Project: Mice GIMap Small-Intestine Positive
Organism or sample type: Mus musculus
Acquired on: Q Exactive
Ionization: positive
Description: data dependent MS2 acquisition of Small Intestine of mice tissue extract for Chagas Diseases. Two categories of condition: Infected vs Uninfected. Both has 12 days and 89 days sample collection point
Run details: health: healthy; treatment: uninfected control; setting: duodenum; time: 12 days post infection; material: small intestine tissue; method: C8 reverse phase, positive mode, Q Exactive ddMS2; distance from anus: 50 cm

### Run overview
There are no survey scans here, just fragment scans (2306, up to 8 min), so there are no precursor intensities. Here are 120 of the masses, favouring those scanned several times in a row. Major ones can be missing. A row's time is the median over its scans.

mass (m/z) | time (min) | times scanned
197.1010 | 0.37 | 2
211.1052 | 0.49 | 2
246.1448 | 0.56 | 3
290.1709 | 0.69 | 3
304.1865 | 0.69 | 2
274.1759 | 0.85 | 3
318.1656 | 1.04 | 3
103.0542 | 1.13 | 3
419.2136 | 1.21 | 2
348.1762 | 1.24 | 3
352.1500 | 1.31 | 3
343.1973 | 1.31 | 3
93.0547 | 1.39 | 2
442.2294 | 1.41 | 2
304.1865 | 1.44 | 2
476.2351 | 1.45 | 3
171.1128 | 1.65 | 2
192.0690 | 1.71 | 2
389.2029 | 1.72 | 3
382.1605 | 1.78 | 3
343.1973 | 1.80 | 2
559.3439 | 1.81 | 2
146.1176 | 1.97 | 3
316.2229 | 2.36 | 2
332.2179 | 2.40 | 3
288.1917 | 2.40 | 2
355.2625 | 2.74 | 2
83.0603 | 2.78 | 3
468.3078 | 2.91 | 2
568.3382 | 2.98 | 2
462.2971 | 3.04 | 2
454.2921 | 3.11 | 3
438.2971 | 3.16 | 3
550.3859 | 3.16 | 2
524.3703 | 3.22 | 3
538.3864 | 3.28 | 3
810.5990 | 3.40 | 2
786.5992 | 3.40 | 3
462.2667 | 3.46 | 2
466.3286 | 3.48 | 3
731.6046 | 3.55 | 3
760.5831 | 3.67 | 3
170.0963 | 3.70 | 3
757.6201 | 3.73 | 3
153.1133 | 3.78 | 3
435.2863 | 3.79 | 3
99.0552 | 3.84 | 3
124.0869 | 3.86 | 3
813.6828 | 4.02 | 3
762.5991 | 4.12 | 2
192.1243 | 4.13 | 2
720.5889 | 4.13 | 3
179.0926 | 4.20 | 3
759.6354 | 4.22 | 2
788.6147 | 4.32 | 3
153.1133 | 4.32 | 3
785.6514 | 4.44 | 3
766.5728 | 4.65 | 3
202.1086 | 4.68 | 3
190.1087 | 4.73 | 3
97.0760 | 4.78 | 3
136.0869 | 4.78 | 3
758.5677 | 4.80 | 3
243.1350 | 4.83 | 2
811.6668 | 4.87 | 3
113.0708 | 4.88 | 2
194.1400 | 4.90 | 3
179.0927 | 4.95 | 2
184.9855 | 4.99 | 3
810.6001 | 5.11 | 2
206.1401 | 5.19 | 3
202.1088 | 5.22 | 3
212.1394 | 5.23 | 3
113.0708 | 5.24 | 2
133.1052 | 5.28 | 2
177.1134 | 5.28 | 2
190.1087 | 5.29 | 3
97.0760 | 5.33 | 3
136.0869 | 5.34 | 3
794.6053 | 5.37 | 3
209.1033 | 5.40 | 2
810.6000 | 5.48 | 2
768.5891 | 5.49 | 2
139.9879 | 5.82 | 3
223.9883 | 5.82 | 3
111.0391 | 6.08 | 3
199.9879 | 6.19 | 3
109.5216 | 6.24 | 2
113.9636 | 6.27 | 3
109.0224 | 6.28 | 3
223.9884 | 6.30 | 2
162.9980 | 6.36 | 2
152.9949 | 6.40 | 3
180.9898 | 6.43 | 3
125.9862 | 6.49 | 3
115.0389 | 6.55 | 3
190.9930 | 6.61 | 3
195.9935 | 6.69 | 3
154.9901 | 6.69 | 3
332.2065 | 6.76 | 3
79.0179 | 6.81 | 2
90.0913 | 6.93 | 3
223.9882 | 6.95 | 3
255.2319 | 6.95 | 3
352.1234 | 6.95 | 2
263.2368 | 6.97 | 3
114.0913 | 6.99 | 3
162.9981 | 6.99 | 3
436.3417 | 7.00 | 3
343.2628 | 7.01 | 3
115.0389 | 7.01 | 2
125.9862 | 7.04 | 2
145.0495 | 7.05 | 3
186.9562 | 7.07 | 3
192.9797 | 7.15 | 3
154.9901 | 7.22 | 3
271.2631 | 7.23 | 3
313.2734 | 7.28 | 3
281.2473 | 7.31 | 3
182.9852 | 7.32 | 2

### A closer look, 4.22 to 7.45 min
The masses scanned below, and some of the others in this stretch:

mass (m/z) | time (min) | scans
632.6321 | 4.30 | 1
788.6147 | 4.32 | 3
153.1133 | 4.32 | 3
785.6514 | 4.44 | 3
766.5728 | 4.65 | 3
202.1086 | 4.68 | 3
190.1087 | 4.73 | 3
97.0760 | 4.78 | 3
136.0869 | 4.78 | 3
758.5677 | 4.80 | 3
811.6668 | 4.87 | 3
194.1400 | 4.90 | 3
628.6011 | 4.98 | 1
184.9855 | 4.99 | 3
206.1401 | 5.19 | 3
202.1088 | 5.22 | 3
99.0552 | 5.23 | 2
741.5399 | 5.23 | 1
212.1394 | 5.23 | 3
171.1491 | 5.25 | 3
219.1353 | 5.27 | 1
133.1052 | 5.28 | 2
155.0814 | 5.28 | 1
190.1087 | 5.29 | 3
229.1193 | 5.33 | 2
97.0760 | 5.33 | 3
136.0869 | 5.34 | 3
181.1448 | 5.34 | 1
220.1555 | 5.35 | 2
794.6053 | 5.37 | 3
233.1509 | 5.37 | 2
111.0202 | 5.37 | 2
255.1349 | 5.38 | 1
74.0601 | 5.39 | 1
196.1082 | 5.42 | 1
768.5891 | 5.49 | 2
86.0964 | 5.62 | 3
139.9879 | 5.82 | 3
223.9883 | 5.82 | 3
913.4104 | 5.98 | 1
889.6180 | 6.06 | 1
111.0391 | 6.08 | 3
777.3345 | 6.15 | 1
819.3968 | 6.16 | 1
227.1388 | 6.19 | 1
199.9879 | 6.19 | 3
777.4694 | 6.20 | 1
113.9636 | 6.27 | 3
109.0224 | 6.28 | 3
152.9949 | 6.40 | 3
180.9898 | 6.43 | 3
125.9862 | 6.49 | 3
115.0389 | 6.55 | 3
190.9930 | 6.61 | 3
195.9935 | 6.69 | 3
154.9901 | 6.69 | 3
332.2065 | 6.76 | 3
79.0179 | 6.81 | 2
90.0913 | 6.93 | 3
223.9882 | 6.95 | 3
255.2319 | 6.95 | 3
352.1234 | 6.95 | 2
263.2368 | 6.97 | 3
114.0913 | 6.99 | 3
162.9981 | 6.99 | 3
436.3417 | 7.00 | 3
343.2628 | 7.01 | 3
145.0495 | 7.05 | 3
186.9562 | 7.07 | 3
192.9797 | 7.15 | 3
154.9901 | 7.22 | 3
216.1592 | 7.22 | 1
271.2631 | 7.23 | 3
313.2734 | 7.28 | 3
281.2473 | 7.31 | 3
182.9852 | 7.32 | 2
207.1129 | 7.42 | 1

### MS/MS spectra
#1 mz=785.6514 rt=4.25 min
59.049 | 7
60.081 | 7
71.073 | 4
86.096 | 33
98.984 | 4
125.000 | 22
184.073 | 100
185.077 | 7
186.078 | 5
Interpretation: sphingomyelin; SM 40:2;O2; C45H89N2O6P; [M+H]+.
Assigned peaks:
  m/z 59.049 C3H7O+
  m/z 60.081 C3H10N+
  m/z 86.096 C5H12N+
  m/z 125.000 C2H6O4P+
  m/z 184.073 C5H15NO4P+

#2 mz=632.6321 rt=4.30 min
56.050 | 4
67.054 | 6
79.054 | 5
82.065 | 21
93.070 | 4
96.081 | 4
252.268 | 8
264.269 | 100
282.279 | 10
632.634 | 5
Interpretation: Cer 18:1;O2/24:0, C42H83NO3, [M+H-H2O]+; ceramide by its class-specific fragments. Double-bond positions are not determined.
Assigned peaks:
  m/z 56.050 C3H6N+
  m/z 67.054 C5H7+
  m/z 79.054 C6H7+
  m/z 82.065 C5H8N+
  m/z 93.070 C7H9+
  m/z 96.081 C6H10N+
  m/z 252.268 C17H34N+
  m/z 264.269 C18H34N+
  m/z 282.279 C18H36NO+
  m/z 632.634 C42H82NO2+ precursor

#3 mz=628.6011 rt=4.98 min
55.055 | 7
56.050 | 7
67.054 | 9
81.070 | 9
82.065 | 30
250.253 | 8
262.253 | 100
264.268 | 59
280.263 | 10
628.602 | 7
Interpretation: Lipid: Cer 42:3;O2 (C42H79NO3, [M+H-H2O]+).
Assigned peaks:
  m/z 55.055 C4H7+
  m/z 56.050 C3H6N+
  m/z 67.054 C5H7+
  m/z 81.070 C6H9+
  m/z 82.065 C5H8N+
  m/z 250.253 C17H32N+
  m/z 262.253 C18H32N+
  m/z 264.268 C18H34N+
  m/z 280.263 C18H34NO+
  m/z 628.602 C42H78NO2+ precursor

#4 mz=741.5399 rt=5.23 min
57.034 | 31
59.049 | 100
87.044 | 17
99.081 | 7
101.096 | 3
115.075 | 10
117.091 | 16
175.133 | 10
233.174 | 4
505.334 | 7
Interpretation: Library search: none. Formula candidates: C44H73N2O7+ 0.37. Fragments with one fitting formula: 117.091 C6H13O2+, 115.075 C6H11O2+, 99.081 C6H11O+, 87.044 C4H7O2+, 59.049 C3H7O+, 57.034 C3H5O+.

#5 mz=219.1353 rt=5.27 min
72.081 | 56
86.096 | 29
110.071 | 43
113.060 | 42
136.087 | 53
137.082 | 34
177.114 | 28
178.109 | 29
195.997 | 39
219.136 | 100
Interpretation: Tentative composition C10H15N6+. (p = 0.57).
Assigned peaks:
  m/z 72.081 C4H10N+ (C6H5N5 lost)
  m/z 86.096 C5H12N+ (C5H3N5 lost)
  m/z 110.071 C5H8N3+ (C5H7N3 lost)
  m/z 136.087 C7H10N3+ (C3H5N3 lost)
  m/z 137.082 C6H9N4+ (C4H6N2 lost)
  m/z 178.109 C8H12N5+ (C2H3N lost)
  m/z 219.136 C10H15N6+ precursor

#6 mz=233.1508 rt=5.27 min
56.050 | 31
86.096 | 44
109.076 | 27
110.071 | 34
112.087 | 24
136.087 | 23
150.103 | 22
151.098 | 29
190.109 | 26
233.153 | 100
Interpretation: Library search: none. Formula candidates: C11H17N6+ 0.77. Assuming C11H17N6+: assigned ions: 190.109 C9H12N5+, 151.098 C7H11N4+, 150.103 C8H12N3+, 136.087 C7H10N3+, 112.087 C5H10N3+, 110.071 C5H8N3+, 109.076 C6H9N2+, 86.096 C5H12N+, 56.050 C3H6N+.

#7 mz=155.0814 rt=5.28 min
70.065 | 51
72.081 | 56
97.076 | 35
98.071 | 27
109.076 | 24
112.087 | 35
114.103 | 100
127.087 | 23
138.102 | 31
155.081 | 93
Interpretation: Likely formula C7H10N2O2 ([M+H]+, ion C7H11N2O2+). (p = 0.73).
Chance of each structure for C7H10N2O2 [M+H]+:
  28% Cyclo-prolylglycine, O=C1NCC(=O)N2CCCC12
  8% 1,4,5,6,7,8-hexahydro-[1,2]oxazolo[3,4-c]azepin-3-one, O=c1o[nH]c2c1CCCNC2
  4% 4-methyl-2-(oxomethylidene)piperazine-1-carbaldehyde, CN1CCN(C=O)C(=C=O)C1
  60% not listed
Assigned peaks:
  m/z 70.065 C4H8N+ (C3H3NO2 lost)
  m/z 72.081 C4H10N+ (C3HNO2 lost)
  m/z 97.076 C5H9N2+ (C2H2O2 lost)
  m/z 109.076 C6H9N2+ (CH2O2 lost)
  m/z 127.087 C6H11N2O+ (CO lost)
  m/z 155.081 C7H11N2O2+ precursor

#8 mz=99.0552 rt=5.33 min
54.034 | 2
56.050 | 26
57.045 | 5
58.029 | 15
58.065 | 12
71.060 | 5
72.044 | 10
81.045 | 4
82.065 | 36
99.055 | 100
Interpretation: Composition C4H7N2O+; not identified further. (p = 1.00).
Assigned peaks:
  m/z 54.034 C3H4N+ (CH3NO lost)
  m/z 56.050 C3H6N+ (HNCO lost)
  m/z 57.045 C2H5N2+ (C2H2O lost)
  m/z 58.029 C2H4NO+ (C2H3N lost)
  m/z 71.060 C3H7N2+ (CO lost)
  m/z 72.044 C3H6NO+ (HCN lost)
  m/z 81.045 C4H5N2+ (H2O lost)
  m/z 99.055 C4H7N2O+ precursor

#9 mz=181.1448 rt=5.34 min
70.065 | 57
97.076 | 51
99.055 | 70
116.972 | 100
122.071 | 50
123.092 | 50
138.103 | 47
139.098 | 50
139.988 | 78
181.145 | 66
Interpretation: Tentative composition C9H17N4+. (p = 0.68).
Assigned peaks:
  m/z 70.065 C4H8N+ (C5H9N3 lost)
  m/z 97.076 C5H9N2+ (C4H8N2 lost)
  m/z 122.071 C6H8N3+ (C3H9N lost)
  m/z 123.092 C7H11N2+ (C2H6N2 lost)
  m/z 138.103 C7H12N3+ (C2H5N lost)
  m/z 139.098 C6H11N4+ (C3H6 lost)
  m/z 181.145 C9H17N4+ precursor

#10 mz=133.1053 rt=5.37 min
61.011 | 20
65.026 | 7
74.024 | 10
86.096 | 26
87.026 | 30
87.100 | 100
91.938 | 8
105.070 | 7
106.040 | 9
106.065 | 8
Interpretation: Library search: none. No formula scored well. Precursor loses CH2O2 to 87.100.

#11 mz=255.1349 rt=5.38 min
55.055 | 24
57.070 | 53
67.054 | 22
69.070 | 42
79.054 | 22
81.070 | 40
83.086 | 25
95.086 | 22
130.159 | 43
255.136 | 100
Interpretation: Tentative composition C13H15N6+. Another ion of the same compound would help confirm this. (p = 0.70).
Assigned peaks:
  m/z 55.055 C4H7+
  m/z 57.070 C4H9+ (C9H6N6 lost)
  m/z 67.054 C5H7+ (C8H8N6 lost)
  m/z 69.070 C5H9+ (C8H6N6 lost)
  m/z 79.054 C6H7+ (C7H8N6 lost)
  m/z 81.070 C6H9+ (C7H6N6 lost)
  m/z 83.086 C6H11+ (C7H4N6 lost)
  m/z 95.086 C7H11+ (C6H4N6 lost)
  m/z 255.136 C13H15N6+ precursor

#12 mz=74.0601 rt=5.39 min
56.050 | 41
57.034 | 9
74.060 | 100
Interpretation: [M+H]+ of C3H7NO; best candidate, uncertain: Aminoacetone, CC(=O)CN. (p = 0.52).
Chance of each structure for C3H7NO [M+H]+:
  52% Aminoacetone, CC(=O)CN
  48% not listed
Assigned peaks:
  m/z 56.050 C3H6N+ (H2O lost)
  m/z 57.034 C3H5O+ (NH3 lost)
  m/z 74.060 C3H8NO+ precursor

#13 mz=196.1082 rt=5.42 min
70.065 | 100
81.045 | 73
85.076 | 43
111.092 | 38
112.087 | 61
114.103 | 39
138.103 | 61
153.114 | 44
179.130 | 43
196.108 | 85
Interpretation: [M+H]+ of C9H13N3O2; best candidate, uncertain: 1-(1H-imidazol-5-ylmethyl)pyrrolidine-2-carboxylic acid, O=C(O)C1CCCN1Cc1cnc[nH]1. (p = 0.57).
Chance of each structure for C9H13N3O2 [M+H]+:
  57% 1-(1H-imidazol-5-ylmethyl)pyrrolidine-2-carboxylic acid, O=C(O)C1CCCN1Cc1cnc[nH]1
  5% 3-(1H-imidazol-5-yl)-2-(prop-2-enylamino)propanoic acid, C=CCNC(Cc1cnc[nH]1)C(=O)O
  38% not listed
Assigned peaks:
  m/z 70.065 C4H8N+ (C5H6N2O2 lost)
  m/z 81.045 C4H5N2+ (C5H9NO2 lost)
  m/z 85.076 C4H9N2+ (C5H5NO2 lost)
  m/z 111.092 C6H11N2+ (C3H3NO2 lost)
  m/z 112.087 C5H10N3+ (C4H4O2 lost)
  m/z 114.103 C5H12N3+ (C4H2O2 lost)
  m/z 138.103 C7H12N3+ (C2H2O2 lost)
  m/z 196.108 C9H14N3O2+ precursor

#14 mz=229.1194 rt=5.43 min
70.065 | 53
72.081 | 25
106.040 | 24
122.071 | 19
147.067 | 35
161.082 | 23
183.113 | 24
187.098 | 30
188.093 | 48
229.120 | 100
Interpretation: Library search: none. Formula candidates: C11H13N6+ 0.70. Assuming C11H13N6+: assigned ions: 188.093 C9H10N5+, 187.098 C10H11N4+, 161.082 C8H9N4+, 147.067 C7H7N4+, 122.071 C6H8N3+, 106.040 C5H4N3+, 70.065 C4H8N+.

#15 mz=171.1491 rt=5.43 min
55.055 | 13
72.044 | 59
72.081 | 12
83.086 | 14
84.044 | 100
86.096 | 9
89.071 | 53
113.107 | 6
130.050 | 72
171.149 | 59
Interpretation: Tentative composition C9H19N2O+. (p = 0.57).
Assigned peaks:
  m/z 55.055 C4H7+ (C5H12N2O lost)
  m/z 72.044 C3H6NO+ (C6H13N lost)
  m/z 72.081 C4H10N+ (C5H9NO lost)
  m/z 83.086 C6H11+ (C3H8N2O lost)
  m/z 84.044 C4H6NO+ (C5H13N lost)
  m/z 86.096 C5H12N+ (C4H7NO lost)
  m/z 89.071 C3H9N2O+ (C6H10 lost)
  m/z 113.107 C6H13N2+ (C3H6O lost)
  m/z 171.149 C9H19N2O+ precursor

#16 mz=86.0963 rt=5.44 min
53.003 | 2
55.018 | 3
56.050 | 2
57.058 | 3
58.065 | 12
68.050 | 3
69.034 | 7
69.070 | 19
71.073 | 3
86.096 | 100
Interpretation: Likely formula C5H11N ([M+H]+, ion C5H12N+). (p = 0.78).
Assigned peaks:
  m/z 56.050 C3H6N+ (C2H6 lost)
  m/z 58.065 C3H8N+ (C2H4 lost)
  m/z 69.070 C5H9+ (NH3 lost)
  m/z 86.096 C5H12N+ precursor

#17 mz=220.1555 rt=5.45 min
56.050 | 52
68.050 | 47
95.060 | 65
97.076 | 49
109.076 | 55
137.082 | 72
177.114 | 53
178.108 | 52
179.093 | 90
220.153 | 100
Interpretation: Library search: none. No formula scored well. Precursor loses C3H6 to 178.108. Fragments with one fitting formula: 137.082 C6H9N4+, 109.076 C6H9N2+, 97.076 C5H9N2+, 95.060 C5H7N2+, 56.050 C3H6N+.

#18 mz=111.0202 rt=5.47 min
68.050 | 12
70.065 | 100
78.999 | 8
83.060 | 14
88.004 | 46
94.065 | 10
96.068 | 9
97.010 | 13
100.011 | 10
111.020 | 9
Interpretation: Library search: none. No formula scored well.

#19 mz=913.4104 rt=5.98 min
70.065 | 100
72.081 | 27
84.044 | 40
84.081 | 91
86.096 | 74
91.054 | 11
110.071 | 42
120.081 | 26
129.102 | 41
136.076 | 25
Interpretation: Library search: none. No formula scored well. Fragments with one fitting formula: 136.076 C8H10NO+, 129.102 C6H13N2O+, 120.081 C8H10N+, 110.071 C5H8N3+, 91.054 C7H7+, 86.096 C5H12N+, 84.081 C5H10N+, 84.044 C4H6NO+, 72.081 C4H10N+, 70.065 C4H8N+.

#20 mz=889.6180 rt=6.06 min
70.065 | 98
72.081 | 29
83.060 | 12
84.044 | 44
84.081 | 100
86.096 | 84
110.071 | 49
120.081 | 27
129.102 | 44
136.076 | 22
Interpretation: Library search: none. No formula scored well. Fragments with one fitting formula: 136.076 C8H10NO+, 129.102 C6H13N2O+, 120.081 C8H10N+, 110.071 C5H8N3+, 86.096 C5H12N+, 84.081 C5H10N+, 84.044 C4H6NO+, 83.060 C4H7N2+, 72.081 C4H10N+, 70.065 C4H8N+.

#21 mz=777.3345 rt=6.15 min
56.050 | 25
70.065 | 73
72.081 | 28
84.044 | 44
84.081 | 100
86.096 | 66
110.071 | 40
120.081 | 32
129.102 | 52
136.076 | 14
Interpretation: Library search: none. No formula scored well. Fragments with one fitting formula: 136.076 C8H10NO+, 129.102 C6H13N2O+, 120.081 C8H10N+, 110.071 C5H8N3+, 86.096 C5H12N+, 84.081 C5H10N+, 84.044 C4H6NO+, 72.081 C4H10N+, 70.065 C4H8N+, 56.050 C3H6N+.

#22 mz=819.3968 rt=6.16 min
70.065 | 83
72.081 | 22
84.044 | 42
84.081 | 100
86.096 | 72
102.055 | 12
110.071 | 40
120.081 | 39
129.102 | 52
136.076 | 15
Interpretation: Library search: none. No formula scored well. Fragments with one fitting formula: 136.076 C8H10NO+, 129.102 C6H13N2O+, 120.081 C8H10N+, 110.071 C5H8N3+, 102.055 C4H8NO2+, 86.096 C5H12N+, 84.081 C5H10N+, 84.044 C4H6NO+, 72.081 C4H10N+, 70.065 C4H8N+.

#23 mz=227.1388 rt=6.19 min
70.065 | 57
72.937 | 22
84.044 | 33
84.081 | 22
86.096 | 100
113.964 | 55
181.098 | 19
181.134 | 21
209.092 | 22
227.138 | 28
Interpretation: Composition C11H19N2O3+; not identified further. (p = 0.96).
Assigned peaks:
  m/z 70.065 C4H8N+ (C7H11NO3 lost)
  m/z 84.044 C4H6NO+ (C7H13NO2 lost)
  m/z 84.081 C5H10N+ (C6H9NO3 lost)
  m/z 86.096 C5H12N+ (C6H7NO3 lost)
  m/z 181.098 C9H13N2O2+ (C2H6O lost)
  m/z 181.134 C10H17N2O+ (CH2O2 lost)
  m/z 227.138 C11H19N2O3+ precursor

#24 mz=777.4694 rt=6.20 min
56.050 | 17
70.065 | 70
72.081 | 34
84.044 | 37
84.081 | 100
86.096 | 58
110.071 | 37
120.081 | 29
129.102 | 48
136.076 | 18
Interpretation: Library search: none. No formula scored well. Fragments with one fitting formula: 136.076 C8H10NO+, 129.102 C6H13N2O+, 120.081 C8H10N+, 110.071 C5H8N3+, 86.096 C5H12N+, 84.081 C5H10N+, 84.044 C4H6NO+, 72.081 C4H10N+, 70.065 C4H8N+, 56.050 C3H6N+.

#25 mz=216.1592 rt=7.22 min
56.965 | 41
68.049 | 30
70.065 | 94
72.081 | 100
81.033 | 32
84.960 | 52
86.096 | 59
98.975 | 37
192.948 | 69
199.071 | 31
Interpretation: Composition C11H22NO3+; not identified further. (p = 0.99).
Assigned peaks:
  m/z 68.049 C4H6N+ (C7H16O3 lost)
  m/z 70.065 C4H8N+ (C7H14O3 lost)
  m/z 72.081 C4H10N+ (C7H12O3 lost)
  m/z 81.033 C5H5O+
  m/z 86.096 C5H12N+ (C6H10O3 lost)

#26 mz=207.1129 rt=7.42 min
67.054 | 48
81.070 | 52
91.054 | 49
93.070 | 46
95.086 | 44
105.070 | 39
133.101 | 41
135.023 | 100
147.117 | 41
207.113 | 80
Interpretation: Tentative composition C11H15N2O2+. This spectrum alone may not be enough to confirm it. (p = 0.65).
Assigned peaks:
  m/z 67.054 C5H7+ (C6H8N2O2 lost)
  m/z 81.070 C6H9+ (C5H6N2O2 lost)
  m/z 91.054 C7H7+ (C4H8N2O2 lost)
  m/z 93.070 C7H9+ (C4H6N2O2 lost)
  m/z 95.086 C7H11+ (C4H4N2O2 lost)
  m/z 105.070 C8H9+ (C3H6N2O2 lost)
  m/z 133.101 C10H13+ (CH2N2O2 lost)
  m/z 207.113 C11H15N2O2+ precursor

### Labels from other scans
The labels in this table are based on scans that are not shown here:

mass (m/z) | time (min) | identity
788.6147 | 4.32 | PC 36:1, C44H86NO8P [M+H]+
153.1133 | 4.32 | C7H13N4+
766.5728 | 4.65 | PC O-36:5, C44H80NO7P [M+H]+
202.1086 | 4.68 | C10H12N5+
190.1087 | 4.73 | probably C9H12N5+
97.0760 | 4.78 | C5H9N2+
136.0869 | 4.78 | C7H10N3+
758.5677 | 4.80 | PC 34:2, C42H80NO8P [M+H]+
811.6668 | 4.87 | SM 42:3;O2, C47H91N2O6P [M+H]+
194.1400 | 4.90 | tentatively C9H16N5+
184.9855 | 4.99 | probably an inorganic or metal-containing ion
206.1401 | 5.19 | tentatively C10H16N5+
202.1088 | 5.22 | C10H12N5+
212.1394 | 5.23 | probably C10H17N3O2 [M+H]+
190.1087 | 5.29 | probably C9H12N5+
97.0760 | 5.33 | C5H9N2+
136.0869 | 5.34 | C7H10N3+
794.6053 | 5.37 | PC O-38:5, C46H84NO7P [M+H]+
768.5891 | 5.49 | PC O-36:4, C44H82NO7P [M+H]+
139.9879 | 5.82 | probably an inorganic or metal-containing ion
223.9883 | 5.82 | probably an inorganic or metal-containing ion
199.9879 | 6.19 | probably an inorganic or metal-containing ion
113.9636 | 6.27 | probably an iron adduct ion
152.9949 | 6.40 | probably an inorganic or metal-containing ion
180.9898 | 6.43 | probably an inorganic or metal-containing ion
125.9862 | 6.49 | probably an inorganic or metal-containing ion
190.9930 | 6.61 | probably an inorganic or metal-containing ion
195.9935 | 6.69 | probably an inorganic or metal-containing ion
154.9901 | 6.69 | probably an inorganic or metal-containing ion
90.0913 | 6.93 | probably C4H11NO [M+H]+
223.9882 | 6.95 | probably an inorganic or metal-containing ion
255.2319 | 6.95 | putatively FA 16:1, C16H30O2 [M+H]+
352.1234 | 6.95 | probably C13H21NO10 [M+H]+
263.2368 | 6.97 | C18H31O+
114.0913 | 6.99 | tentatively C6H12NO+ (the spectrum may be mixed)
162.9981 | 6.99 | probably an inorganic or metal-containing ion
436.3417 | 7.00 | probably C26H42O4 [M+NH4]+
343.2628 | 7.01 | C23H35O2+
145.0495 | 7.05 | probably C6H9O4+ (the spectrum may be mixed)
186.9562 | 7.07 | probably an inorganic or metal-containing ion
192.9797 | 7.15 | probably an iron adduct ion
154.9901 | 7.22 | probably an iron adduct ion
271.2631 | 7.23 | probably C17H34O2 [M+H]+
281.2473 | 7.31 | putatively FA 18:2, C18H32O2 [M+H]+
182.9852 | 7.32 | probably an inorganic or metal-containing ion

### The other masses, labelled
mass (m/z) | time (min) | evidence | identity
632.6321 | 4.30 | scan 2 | Cer 18:1;O2/24:0, C42H83NO3 [M+H-H2O]+
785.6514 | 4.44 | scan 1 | SM 40:2;O2, C45H89N2O6P [M+H]+
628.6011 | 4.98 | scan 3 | Cer 42:3;O2, C42H79NO3 [M+H-H2O]+
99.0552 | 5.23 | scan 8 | C4H7N2O+
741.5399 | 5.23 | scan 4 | unknown
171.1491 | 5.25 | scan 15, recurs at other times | tentatively C9H19N2O+ (perhaps background, or a peak's tail)
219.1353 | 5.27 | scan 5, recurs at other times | tentatively C10H15N6+ (perhaps background, or a peak's tail)
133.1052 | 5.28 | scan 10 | unknown
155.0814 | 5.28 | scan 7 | probably C7H10N2O2 [M+H]+
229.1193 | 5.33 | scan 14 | unknown
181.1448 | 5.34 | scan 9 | tentatively C9H17N4+
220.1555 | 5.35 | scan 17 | unknown
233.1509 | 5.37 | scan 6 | unknown
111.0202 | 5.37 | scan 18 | unknown
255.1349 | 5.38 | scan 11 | tentatively C13H15N6+
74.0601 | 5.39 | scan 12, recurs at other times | tentatively Aminoacetone, C3H7NO [M+H]+ (perhaps background, or a peak's tail)
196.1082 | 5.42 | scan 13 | tentatively 1-(1H-imidazol-5-ylmethyl)pyrrolidine-2-carboxylic acid, C9H13N3O2 [M+H]+
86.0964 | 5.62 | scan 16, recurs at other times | probably C5H11N [M+H]+ (perhaps background, or a peak's tail)
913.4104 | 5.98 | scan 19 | unknown
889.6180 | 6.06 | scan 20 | unknown
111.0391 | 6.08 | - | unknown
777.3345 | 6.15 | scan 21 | unknown
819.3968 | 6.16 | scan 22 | unknown
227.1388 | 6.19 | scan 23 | C11H19N2O3+
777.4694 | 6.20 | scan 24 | unknown
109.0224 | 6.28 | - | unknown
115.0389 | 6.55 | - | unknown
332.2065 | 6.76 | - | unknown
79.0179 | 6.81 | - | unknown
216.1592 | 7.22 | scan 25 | C11H22NO3+
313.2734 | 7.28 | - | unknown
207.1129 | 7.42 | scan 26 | tentatively C11H15N2O2+